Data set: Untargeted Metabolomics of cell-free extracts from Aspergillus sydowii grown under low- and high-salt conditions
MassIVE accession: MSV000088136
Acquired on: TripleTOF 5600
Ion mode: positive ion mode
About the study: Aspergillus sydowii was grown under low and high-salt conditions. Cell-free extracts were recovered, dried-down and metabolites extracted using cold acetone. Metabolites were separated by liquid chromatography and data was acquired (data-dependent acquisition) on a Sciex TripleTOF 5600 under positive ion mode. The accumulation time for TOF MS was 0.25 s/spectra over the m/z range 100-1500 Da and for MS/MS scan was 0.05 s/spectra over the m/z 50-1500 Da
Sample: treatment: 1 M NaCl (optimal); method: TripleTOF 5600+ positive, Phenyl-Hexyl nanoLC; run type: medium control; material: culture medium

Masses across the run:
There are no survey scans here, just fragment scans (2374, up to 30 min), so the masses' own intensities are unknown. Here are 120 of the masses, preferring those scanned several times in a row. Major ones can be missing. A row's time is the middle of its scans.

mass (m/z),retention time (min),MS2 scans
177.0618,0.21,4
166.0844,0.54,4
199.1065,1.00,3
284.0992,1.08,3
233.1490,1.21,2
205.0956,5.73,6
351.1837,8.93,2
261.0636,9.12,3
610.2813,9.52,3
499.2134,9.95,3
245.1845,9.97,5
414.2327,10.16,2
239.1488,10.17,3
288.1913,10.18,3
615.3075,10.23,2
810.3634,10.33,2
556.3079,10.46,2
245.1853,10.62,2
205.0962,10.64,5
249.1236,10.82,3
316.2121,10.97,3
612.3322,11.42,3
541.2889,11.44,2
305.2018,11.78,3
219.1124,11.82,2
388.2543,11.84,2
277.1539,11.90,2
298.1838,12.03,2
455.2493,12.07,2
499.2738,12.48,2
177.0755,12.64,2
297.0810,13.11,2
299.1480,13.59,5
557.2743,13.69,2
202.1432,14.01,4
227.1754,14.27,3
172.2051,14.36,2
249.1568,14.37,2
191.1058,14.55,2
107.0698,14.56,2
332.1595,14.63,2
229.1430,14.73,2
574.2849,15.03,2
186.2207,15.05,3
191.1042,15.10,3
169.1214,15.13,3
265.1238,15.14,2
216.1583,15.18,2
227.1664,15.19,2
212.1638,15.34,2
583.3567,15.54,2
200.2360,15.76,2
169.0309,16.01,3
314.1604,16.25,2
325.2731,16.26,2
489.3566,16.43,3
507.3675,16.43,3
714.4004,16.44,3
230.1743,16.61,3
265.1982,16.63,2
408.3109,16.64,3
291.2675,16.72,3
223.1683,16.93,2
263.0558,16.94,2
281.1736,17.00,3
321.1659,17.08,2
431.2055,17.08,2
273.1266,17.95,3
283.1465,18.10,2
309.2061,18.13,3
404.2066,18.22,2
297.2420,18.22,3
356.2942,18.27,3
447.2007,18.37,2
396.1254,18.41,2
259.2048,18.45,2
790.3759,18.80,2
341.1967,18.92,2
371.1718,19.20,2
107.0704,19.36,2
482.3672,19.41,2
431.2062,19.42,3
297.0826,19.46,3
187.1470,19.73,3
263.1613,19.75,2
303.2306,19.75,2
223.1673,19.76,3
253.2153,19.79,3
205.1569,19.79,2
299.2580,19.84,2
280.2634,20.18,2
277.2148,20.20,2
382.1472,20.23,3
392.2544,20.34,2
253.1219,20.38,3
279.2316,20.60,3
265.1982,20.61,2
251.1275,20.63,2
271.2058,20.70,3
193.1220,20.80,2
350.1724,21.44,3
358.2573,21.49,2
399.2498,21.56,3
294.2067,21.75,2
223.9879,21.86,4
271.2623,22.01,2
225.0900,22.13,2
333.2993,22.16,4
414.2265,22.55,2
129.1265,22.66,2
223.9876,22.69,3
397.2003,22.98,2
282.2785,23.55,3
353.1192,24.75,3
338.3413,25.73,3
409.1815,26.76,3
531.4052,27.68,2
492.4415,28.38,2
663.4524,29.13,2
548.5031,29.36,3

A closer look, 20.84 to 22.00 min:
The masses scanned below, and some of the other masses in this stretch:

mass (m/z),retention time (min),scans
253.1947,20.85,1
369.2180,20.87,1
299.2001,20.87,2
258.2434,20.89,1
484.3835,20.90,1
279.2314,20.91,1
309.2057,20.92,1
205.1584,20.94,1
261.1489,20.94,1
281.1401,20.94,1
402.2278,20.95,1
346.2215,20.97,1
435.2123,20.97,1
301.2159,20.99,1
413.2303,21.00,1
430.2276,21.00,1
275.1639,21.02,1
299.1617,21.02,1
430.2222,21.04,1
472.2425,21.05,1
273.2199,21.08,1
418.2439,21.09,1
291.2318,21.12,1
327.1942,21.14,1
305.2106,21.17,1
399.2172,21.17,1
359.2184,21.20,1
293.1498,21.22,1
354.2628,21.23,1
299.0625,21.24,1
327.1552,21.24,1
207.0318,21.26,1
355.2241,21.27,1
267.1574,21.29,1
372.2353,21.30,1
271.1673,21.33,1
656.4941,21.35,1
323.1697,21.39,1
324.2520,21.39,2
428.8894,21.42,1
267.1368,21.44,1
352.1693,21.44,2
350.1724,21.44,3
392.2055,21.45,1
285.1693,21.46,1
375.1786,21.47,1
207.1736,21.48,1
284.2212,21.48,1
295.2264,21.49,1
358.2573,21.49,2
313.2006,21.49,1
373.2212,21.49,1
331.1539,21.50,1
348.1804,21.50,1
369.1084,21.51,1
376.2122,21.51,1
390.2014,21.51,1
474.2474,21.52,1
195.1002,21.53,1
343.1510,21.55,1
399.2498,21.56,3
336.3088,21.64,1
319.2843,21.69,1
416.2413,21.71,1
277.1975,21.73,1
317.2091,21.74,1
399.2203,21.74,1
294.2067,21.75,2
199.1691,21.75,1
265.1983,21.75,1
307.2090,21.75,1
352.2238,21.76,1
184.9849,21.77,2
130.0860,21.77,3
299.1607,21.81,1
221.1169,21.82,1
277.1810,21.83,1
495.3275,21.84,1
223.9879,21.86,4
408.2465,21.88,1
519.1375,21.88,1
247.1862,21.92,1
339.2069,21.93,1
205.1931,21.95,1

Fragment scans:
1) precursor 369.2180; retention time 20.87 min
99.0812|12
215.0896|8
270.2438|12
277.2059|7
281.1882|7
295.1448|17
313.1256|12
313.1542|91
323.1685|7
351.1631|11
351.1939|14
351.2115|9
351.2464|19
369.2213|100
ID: Neutral losses: H2O to 351.2115, C4H8 to 313.1542.

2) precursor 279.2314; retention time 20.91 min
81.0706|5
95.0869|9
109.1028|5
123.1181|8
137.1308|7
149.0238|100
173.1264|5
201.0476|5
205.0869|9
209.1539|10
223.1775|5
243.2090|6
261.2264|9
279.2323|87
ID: Ion formula C18H31O2+; adduct and structure open.

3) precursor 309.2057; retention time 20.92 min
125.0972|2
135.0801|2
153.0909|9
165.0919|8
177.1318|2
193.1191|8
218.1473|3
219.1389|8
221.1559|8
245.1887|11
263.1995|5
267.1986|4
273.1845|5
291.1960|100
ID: A weak lead: FA 18:4;O2, C18H28O4, [M+H]+. Confidence 0.56.
Peaks: 153.0909 = C9H13O2+ (C9H16O2 lost); 165.0919 = C10H13O2+ (C8H16O2 lost); 219.1389 = C14H19O2+ (C4H10O2 lost); 221.1559 = C14H21O2+ (C4H8O2 lost); 245.1887 = C17H25O+ (CH2O2 + H2O lost); 263.1995 = C17H27O2+ (CH2O2 lost); 267.1986 = C16H27O3+ (C2H2O lost); 273.1845 = C18H25O2+ (2 H2O lost); 291.1960 = C18H27O3+ (H2O lost)

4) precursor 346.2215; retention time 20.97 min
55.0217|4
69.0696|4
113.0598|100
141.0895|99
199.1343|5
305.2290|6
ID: Ion C17H32NO6+, likely [M+NH4]+ of C17H28O6; structure open. Confidence 0.98.
Peaks: 113.0598 = C6H9O2+; 141.0895 = C8H13O2+; 199.1343 = C11H19O3+ (C6H13NO3 lost)

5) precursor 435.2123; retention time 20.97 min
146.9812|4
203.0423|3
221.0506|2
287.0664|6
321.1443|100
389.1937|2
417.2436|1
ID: Ion C18H37NaO8P+, likely [M+Na]+ of C18H37O8P; structure open. Confidence 0.95. Class: Organic phosphoric acids and derivatives.
Structure candidates for C18H37O8P [M+Na]+, most likely first: bis(2-butoxyethyl) 2-(4-oxobutoxy)ethyl phosphate, CCCCOCCOP(=O)(OCCOCCCC)OCCOCCCC=O, p=0.11; CCCCOCCOP(=O)(OCCOCCCC)OCCOC(=O)CCC (in silico), p=0.08; CCCCOCCOP(=O)(OCCOCCCC)OCCOC(=O)C(C)C (in silico), p=0.03; not listed, p=0.78

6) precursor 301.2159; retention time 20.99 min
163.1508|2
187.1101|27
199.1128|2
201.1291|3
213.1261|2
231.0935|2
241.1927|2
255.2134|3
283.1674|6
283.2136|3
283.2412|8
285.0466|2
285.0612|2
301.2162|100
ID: Ion formula C20H29O2+; adduct and structure open. Confidence 0.93.
Peaks: 187.1101 = C13H15O+ (C7H14O lost); 199.1128 = C14H15O+ (C6H14O lost); 201.1291 = C14H17O+ (C6H12O lost); 213.1261 = C15H17O+ (C5H12O lost); 241.1927 = C18H25+ (C2H4O2 lost); 255.2134 = C19H27+ (CH2O2 lost); 301.2162 = precursor

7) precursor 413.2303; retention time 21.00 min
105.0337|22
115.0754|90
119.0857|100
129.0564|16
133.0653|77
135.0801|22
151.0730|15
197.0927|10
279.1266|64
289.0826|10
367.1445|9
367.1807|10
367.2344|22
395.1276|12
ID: Comes out with scan 5, and together they fit one molecule, C18H37O8P, as [M+Na]+ there and [M+H]+ here. The ion is then C18H38O8P+.
Peaks: 105.0337 = C7H5O+; 115.0754 = C6H11O2+; 119.0857 = C9H11+; 129.0564 = C6H9O3+; 133.0653 = C9H9O+; 135.0801 = C9H11O+; 197.0927 = C7H18O4P+

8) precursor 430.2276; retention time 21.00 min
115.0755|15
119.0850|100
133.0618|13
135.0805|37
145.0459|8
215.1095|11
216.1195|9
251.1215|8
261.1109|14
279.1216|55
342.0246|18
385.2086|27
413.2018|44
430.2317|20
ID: Tentative formulas, best first: C21H33N3NaO5+, score 0.12. Neutral losses: NH3 to 413.2018, CH3NO to 385.2086.

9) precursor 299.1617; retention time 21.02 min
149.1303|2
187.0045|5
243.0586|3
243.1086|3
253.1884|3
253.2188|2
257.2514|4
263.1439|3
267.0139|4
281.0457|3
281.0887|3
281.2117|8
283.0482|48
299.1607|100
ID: Tentative composition C17H24NaO3+. This ion alone may not settle the call.

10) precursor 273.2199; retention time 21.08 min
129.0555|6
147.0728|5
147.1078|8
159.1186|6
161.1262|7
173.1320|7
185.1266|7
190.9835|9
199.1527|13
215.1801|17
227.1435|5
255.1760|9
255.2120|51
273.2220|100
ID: Ion formula C19H29O+; adduct and structure open. Confidence 0.99.
Peaks: 159.1186 = C12H15+ (C7H14O lost); 173.1320 = C13H17+ (C6H12O lost); 215.1801 = C16H23+ (C3H6O lost); 255.2120 = C19H27+ (H2O lost); 273.2220 = precursor

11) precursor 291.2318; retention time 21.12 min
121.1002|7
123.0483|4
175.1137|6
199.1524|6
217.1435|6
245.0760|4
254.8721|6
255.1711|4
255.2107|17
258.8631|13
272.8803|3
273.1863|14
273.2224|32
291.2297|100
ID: Ion formula C19H31O2+; adduct and structure open.

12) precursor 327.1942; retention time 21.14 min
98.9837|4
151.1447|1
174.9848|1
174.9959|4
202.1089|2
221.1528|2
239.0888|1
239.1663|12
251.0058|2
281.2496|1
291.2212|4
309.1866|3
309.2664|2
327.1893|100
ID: Tentative composition C19H28NaO3+. This ion alone may not settle the call.

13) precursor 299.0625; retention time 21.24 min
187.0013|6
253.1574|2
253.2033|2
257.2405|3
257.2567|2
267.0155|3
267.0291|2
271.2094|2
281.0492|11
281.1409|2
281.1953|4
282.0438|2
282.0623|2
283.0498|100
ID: Tentative formulas, best first: C15H11N2O5+, score 0.16.

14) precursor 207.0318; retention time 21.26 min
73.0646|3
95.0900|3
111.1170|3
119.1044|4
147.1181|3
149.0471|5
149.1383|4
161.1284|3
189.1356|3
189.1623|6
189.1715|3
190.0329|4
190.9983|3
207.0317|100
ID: No confident match or formula.

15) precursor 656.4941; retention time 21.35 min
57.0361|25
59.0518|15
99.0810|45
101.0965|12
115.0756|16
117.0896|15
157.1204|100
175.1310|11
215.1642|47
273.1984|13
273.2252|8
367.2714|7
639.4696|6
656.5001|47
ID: Ion C33H70NO11+, likely [M+NH4]+ of C33H66O11; structure open.

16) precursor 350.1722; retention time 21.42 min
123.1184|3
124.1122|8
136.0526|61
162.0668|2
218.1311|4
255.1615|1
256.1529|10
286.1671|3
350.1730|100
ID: Tentative formulas, best first: C15H29NO6P+, score 0.10.

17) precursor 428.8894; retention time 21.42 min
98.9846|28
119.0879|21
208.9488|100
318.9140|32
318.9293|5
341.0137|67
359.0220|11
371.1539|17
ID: Ion formula C9H16Cl6O4P+; adduct and structure open.

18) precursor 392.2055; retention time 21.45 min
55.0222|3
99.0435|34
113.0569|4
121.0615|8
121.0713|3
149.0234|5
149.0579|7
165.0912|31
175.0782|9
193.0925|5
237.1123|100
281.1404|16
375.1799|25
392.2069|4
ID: Ion C21H30NO6+, likely [M+NH4]+ of C21H26O6; structure open. Confidence 0.97.
Structure candidates for C21H26O6 [M+NH4]+, most likely first: O=C(CCOCCOc1ccccc1)OCCOCCOc1ccccc1 (in silico), p=0.15; not listed, p=0.85
Peaks: 99.0435 = C5H7O2+; 149.0234 = C8H5O3+; 165.0912 = C10H13O2+; 237.1123 = C13H17O4+ (C8H13NO2 lost); 281.1404 = C15H21O5+ (C6H9NO lost); 375.1799 = C21H27O6+ (NH3 lost); 392.2069 = precursor

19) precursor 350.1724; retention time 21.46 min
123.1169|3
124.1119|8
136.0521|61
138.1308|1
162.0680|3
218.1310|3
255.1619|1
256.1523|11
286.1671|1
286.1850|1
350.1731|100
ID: Tentative formulas, best first: C15H29NO6P+, score 0.13.

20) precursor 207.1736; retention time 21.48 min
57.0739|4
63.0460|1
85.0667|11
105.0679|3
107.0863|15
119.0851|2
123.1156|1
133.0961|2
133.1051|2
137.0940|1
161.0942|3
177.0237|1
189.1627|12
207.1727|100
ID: Ion formula C14H23O+; adduct and structure open. Confidence 1.00.
Peaks: 85.0667 = C5H9O+ (C9H14 lost); 107.0863 = C8H11+ (C6H12O lost); 119.0851 = C9H11+ (C5H12O lost); 123.1156 = C9H15+ (C5H8O lost); 189.1627 = C14H21+ (H2O lost); 207.1727 = precursor

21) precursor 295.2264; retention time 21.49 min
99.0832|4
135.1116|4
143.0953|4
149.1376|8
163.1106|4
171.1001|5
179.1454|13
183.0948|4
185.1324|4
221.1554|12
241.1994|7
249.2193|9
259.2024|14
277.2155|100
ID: Tentative formulas, best first: C18H31O3+, score 0.94. Top candidate: [M+H]+ of C18H30O3. Assuming C18H31O3+: assigned ions: 277.2155 C18H29O2+, 249.2193 C17H29O+, 221.1554 C14H21O2+, 171.1001 C9H15O3+. Neutral losses: H2O to 277.2155.

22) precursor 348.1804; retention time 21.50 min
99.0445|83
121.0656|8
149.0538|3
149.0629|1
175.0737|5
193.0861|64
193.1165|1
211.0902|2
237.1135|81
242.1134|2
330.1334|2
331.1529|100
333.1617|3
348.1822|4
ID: Ion C19H26NO5+, likely [M+NH4]+ of C19H22O5; structure open. Confidence 0.98.
Structure candidates for C19H22O5 [M+NH4]+, most likely first: O=C(CCOCCOc1ccccc1)OCCOc1ccccc1 (in silico), p=0.19; not listed, p=0.81
Peaks: 99.0445 = C5H7O2+; 121.0656 = C8H9O+; 175.0737 = C11H11O2+ (C8H15NO3 lost); 193.0861 = C11H13O3+ (C8H13NO2 lost); 237.1135 = C13H17O4+ (C6H9NO lost); 331.1529 = C19H23O5+ (NH3 lost); 348.1822 = precursor

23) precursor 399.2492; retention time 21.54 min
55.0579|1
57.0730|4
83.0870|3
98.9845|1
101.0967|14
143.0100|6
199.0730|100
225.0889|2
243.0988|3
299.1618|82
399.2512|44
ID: [M+H]+, C18H39O7P, O(CCOCCCC)P(=O)(OCCOCCCC)OCCOCCCC, Tri(butoxyethyl)phosphate [level 2]. Belongs to Organic phosphoric acids and derivatives.
Peaks: 83.0870 = C6H11+; 98.9845 = H4O4P+; 101.0967 = C6H13O+ from *CCOCCCC; 143.0100 = C2H8O5P+; 199.0730 = C6H16O5P+; 225.0889 = C8H18O5P+ (C10H22O2 lost); 243.0988 = C8H20O6P+ (C10H20O lost); 299.1618 = C12H28O6P+ from *OP(=O)(OCCOCCCC)OCCOCCCC; 399.2512 = precursor

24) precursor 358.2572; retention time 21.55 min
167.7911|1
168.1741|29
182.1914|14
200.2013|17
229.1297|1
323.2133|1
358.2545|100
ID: Tentative formulas, best first: C19H36NO5+, score 0.68. Top candidate: [M+H]+ of C19H35NO5. Assuming C19H36NO5+: assigned ions: 200.2013 C12H26NO+, 182.1914 C12H24N+, 168.1741 C11H22N+.

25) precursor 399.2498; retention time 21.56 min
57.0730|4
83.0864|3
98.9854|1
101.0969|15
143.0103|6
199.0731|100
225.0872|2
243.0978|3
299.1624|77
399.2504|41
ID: Tri(butoxyethyl)phosphate, C18H39O7P, [M+H]+, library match (level 2). SMILES CCCCOCCOP(=O)(OCCOCCCC)OCCOCCCC. Belongs to Organic acids and derivatives > Organic phosphoric acids and derivatives.
Peaks: 83.0864 = C6H11+; 98.9854 = H4O4P+; 101.0969 = C6H13O+ from *CCOCCCC; 143.0103 = C2H8O5P+; 199.0731 = C6H16O5P+; 225.0872 = C8H18O5P+ (C10H22O2 lost); 243.0978 = C8H20O6P+ (C10H20O lost); 299.1624 = C12H28O6P+ from *OP(=O)(OCCOCCCC)OCCOCCCC; 399.2504 = precursor

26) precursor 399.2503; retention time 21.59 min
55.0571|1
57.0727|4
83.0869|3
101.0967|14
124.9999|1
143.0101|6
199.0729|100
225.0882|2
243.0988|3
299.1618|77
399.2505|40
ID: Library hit: Tri(butoxyethyl)phosphate; C18H39O7P; [M+H]+; CCCCOCCOP(=O)(OCCOCCCC)OCCOCCCC. Compound class: Organic phosphoric acids and derivatives.
Peaks: 83.0869 = C6H11+; 101.0967 = C6H13O+ from *CCOCCCC; 124.9999 = C2H6O4P+; 143.0101 = C2H8O5P+; 199.0729 = C6H16O5P+; 225.0882 = C8H18O5P+ (C10H22O2 lost); 243.0988 = C8H20O6P+ (C10H20O lost); 299.1618 = C12H28O6P+ from *OP(=O)(OCCOCCCC)OCCOCCCC; 399.2505 = precursor

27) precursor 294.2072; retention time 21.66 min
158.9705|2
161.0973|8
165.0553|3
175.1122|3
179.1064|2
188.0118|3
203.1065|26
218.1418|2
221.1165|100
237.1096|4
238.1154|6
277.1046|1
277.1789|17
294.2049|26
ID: Ion formula C17H28NO3+; adduct and structure open. Confidence 1.00.
Peaks: 161.0973 = C11H13O+ (C6H15NO2 lost); 221.1165 = C13H17O3+ (C4H11N lost); 277.1789 = C17H25O3+ (NH3 lost); 294.2049 = precursor

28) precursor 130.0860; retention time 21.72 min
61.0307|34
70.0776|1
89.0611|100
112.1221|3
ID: Ion formula C6H12NO2+; adduct and structure open. Confidence 1.00.
Peaks: 89.0611 = C4H9O2+ (C2H3N lost)

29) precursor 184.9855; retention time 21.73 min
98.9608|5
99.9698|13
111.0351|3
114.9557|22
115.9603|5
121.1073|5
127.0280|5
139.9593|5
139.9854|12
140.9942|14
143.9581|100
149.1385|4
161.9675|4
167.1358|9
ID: Reads as inorganic or metal-containing ion. Confidence 0.80.

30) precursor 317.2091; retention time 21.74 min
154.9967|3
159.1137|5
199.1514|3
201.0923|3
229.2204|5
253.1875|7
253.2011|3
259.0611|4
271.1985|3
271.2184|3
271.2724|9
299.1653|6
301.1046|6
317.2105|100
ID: Tentative composition C20H29O3+. This scan alone may not settle the call.

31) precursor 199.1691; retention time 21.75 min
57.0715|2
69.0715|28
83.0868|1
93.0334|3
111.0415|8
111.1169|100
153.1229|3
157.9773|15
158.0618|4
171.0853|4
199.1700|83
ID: Ion formula C12H23O2+; adduct and structure open. Confidence 1.00.
Peaks: 69.0715 = C5H9+ (C7H14O2 lost); 111.1169 = C8H15+ (C4H8O2 lost); 199.1700 = precursor

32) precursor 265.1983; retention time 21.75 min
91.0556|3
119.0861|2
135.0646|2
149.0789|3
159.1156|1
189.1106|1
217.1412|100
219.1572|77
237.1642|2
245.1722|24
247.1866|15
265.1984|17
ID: Tentative formulas, best first: C13H29O5+, score 0.68. Top candidate: [M+H]+ of C13H28O5. Assuming C13H29O5+: assigned product ions: 219.1572 C11H23O4+, 217.1412 C11H21O4+. Neutral losses: H2O to 247.1866, C2H6O to 219.1572.

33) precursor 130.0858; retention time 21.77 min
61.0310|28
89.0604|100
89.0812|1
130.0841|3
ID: Ion formula C6H12NO2+; adduct and structure open. Confidence 0.98.
Peaks: 89.0604 = C4H9O2+ (C2H3N lost)

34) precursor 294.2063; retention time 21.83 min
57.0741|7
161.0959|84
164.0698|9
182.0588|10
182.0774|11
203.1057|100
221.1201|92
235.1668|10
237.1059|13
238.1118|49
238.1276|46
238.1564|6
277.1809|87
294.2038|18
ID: Ion formula C17H28NO3+; adduct and structure open. This scan alone may not settle the call. Much of the strong signal is not assigned to this ion.

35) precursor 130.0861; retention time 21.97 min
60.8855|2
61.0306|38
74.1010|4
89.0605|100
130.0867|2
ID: Ion formula C6H12NO2+; adduct and structure open. Confidence 1.00.
Peaks: 89.0605 = C4H9O2+ (C2H3N lost); 130.0867 = precursor

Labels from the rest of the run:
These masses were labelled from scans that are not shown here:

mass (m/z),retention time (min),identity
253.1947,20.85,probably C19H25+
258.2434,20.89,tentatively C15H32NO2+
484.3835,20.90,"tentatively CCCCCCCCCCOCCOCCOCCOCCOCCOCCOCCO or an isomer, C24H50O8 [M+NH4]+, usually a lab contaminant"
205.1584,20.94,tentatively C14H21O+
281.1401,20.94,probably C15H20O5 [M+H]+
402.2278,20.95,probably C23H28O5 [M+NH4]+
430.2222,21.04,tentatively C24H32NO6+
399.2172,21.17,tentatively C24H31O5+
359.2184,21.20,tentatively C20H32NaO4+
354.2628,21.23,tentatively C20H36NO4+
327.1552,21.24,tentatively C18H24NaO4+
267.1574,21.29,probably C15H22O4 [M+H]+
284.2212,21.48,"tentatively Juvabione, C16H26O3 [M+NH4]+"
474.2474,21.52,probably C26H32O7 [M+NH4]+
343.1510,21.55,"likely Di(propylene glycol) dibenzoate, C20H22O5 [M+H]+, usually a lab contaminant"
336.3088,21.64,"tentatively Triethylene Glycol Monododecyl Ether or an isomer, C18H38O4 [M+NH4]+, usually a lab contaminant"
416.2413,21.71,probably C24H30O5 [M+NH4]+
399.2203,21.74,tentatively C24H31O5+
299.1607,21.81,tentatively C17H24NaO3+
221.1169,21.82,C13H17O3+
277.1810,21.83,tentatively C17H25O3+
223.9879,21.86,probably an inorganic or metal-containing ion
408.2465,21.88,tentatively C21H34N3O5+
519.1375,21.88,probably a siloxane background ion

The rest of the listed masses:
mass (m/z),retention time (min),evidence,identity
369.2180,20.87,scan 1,unknown
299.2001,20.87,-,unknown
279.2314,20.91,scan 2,probably C18H31O2+
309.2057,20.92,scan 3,"tentatively FA 18:4;O2, C18H28O4 [M+H]+"
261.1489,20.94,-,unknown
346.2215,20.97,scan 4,probably C17H28O6 [M+NH4]+
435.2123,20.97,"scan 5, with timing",probably [M+Na]+ of the molecule that gives 413.2303 (C18H37O8P)
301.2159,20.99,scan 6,C20H29O2+
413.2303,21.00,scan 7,probably C18H37O8P [M+H]+
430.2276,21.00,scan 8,unknown
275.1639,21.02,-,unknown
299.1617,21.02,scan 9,tentatively C17H24NaO3+
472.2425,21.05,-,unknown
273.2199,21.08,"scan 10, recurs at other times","C19H29O+ (perhaps background, or a peak's tail)"
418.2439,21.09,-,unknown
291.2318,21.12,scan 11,probably C19H31O2+
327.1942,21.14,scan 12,tentatively C19H28NaO3+
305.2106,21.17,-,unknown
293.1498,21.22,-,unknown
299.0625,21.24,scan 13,unknown
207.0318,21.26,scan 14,unknown
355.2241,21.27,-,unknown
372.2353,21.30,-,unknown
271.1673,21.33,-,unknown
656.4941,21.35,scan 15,probably C33H66O11 [M+NH4]+
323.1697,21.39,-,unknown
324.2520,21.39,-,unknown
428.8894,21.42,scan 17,probably C9H16Cl6O4P+
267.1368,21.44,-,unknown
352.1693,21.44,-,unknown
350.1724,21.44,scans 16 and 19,unknown
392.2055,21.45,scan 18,probably C21H26O6 [M+NH4]+
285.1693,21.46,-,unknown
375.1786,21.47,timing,probably [M+H]+ of the molecule that gives 392.2055 (C21H26O6)
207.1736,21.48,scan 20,C14H23O+
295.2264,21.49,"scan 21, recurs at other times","unknown (perhaps background, or a peak's tail)"
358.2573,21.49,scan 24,unknown
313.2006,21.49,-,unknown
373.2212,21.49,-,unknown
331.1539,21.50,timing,probably [M+H]+ of the molecule that gives 348.1804 (C19H22O5)
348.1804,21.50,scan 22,probably C19H22O5 [M+NH4]+
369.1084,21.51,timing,probably [M+K]+ of the molecule that gives 348.1804 (C19H22O5)
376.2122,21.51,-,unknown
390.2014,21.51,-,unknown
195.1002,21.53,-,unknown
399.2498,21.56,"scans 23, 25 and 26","putatively Tri(butoxyethyl)phosphate, C18H39O7P [M+H]+, usually a lab contaminant"
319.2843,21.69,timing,"probably [M+H]+ of the molecule that gives 336.3088 (tentatively Triethylene Glycol Monododecyl Ether or an isomer), usually a lab contaminant"
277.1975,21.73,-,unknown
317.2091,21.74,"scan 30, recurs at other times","tentatively C20H29O3+ (perhaps background, or a peak's tail)"
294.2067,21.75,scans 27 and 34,C17H28NO3+
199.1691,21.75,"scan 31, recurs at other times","C12H23O2+ (perhaps background, or a peak's tail)"
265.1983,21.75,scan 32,unknown
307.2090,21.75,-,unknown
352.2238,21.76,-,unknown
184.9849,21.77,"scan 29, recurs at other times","probably an inorganic or metal-containing ion (perhaps background, or a peak's tail)"
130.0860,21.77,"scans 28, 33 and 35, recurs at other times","C6H12NO2+ (perhaps background, or a peak's tail)"
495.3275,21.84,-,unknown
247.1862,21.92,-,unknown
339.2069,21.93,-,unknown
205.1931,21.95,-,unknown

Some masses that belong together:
- At 21.00 min, 2 masses probably come from one molecule, C18H37O8P: 413.2303 [M+H]+ and 435.2123 [M+Na]+.
- At 21.45 min, 2 masses probably come from one molecule, C21H26O6: 392.2055 [M+NH4]+ and 375.1786 [M+H]+.
- At 21.50 min, 3 masses probably come from one molecule, C19H22O5: 348.1804 [M+NH4]+, 331.1539 [M+H]+ and 369.1084 [M+K]+.
- At 21.64 min, 2 masses probably come from one molecule, tentatively Triethylene Glycol Monododecyl Ether or an isomer (C18H38O4), usually a lab contaminant: 336.3088 [M+NH4]+ and 319.2843 [M+H]+.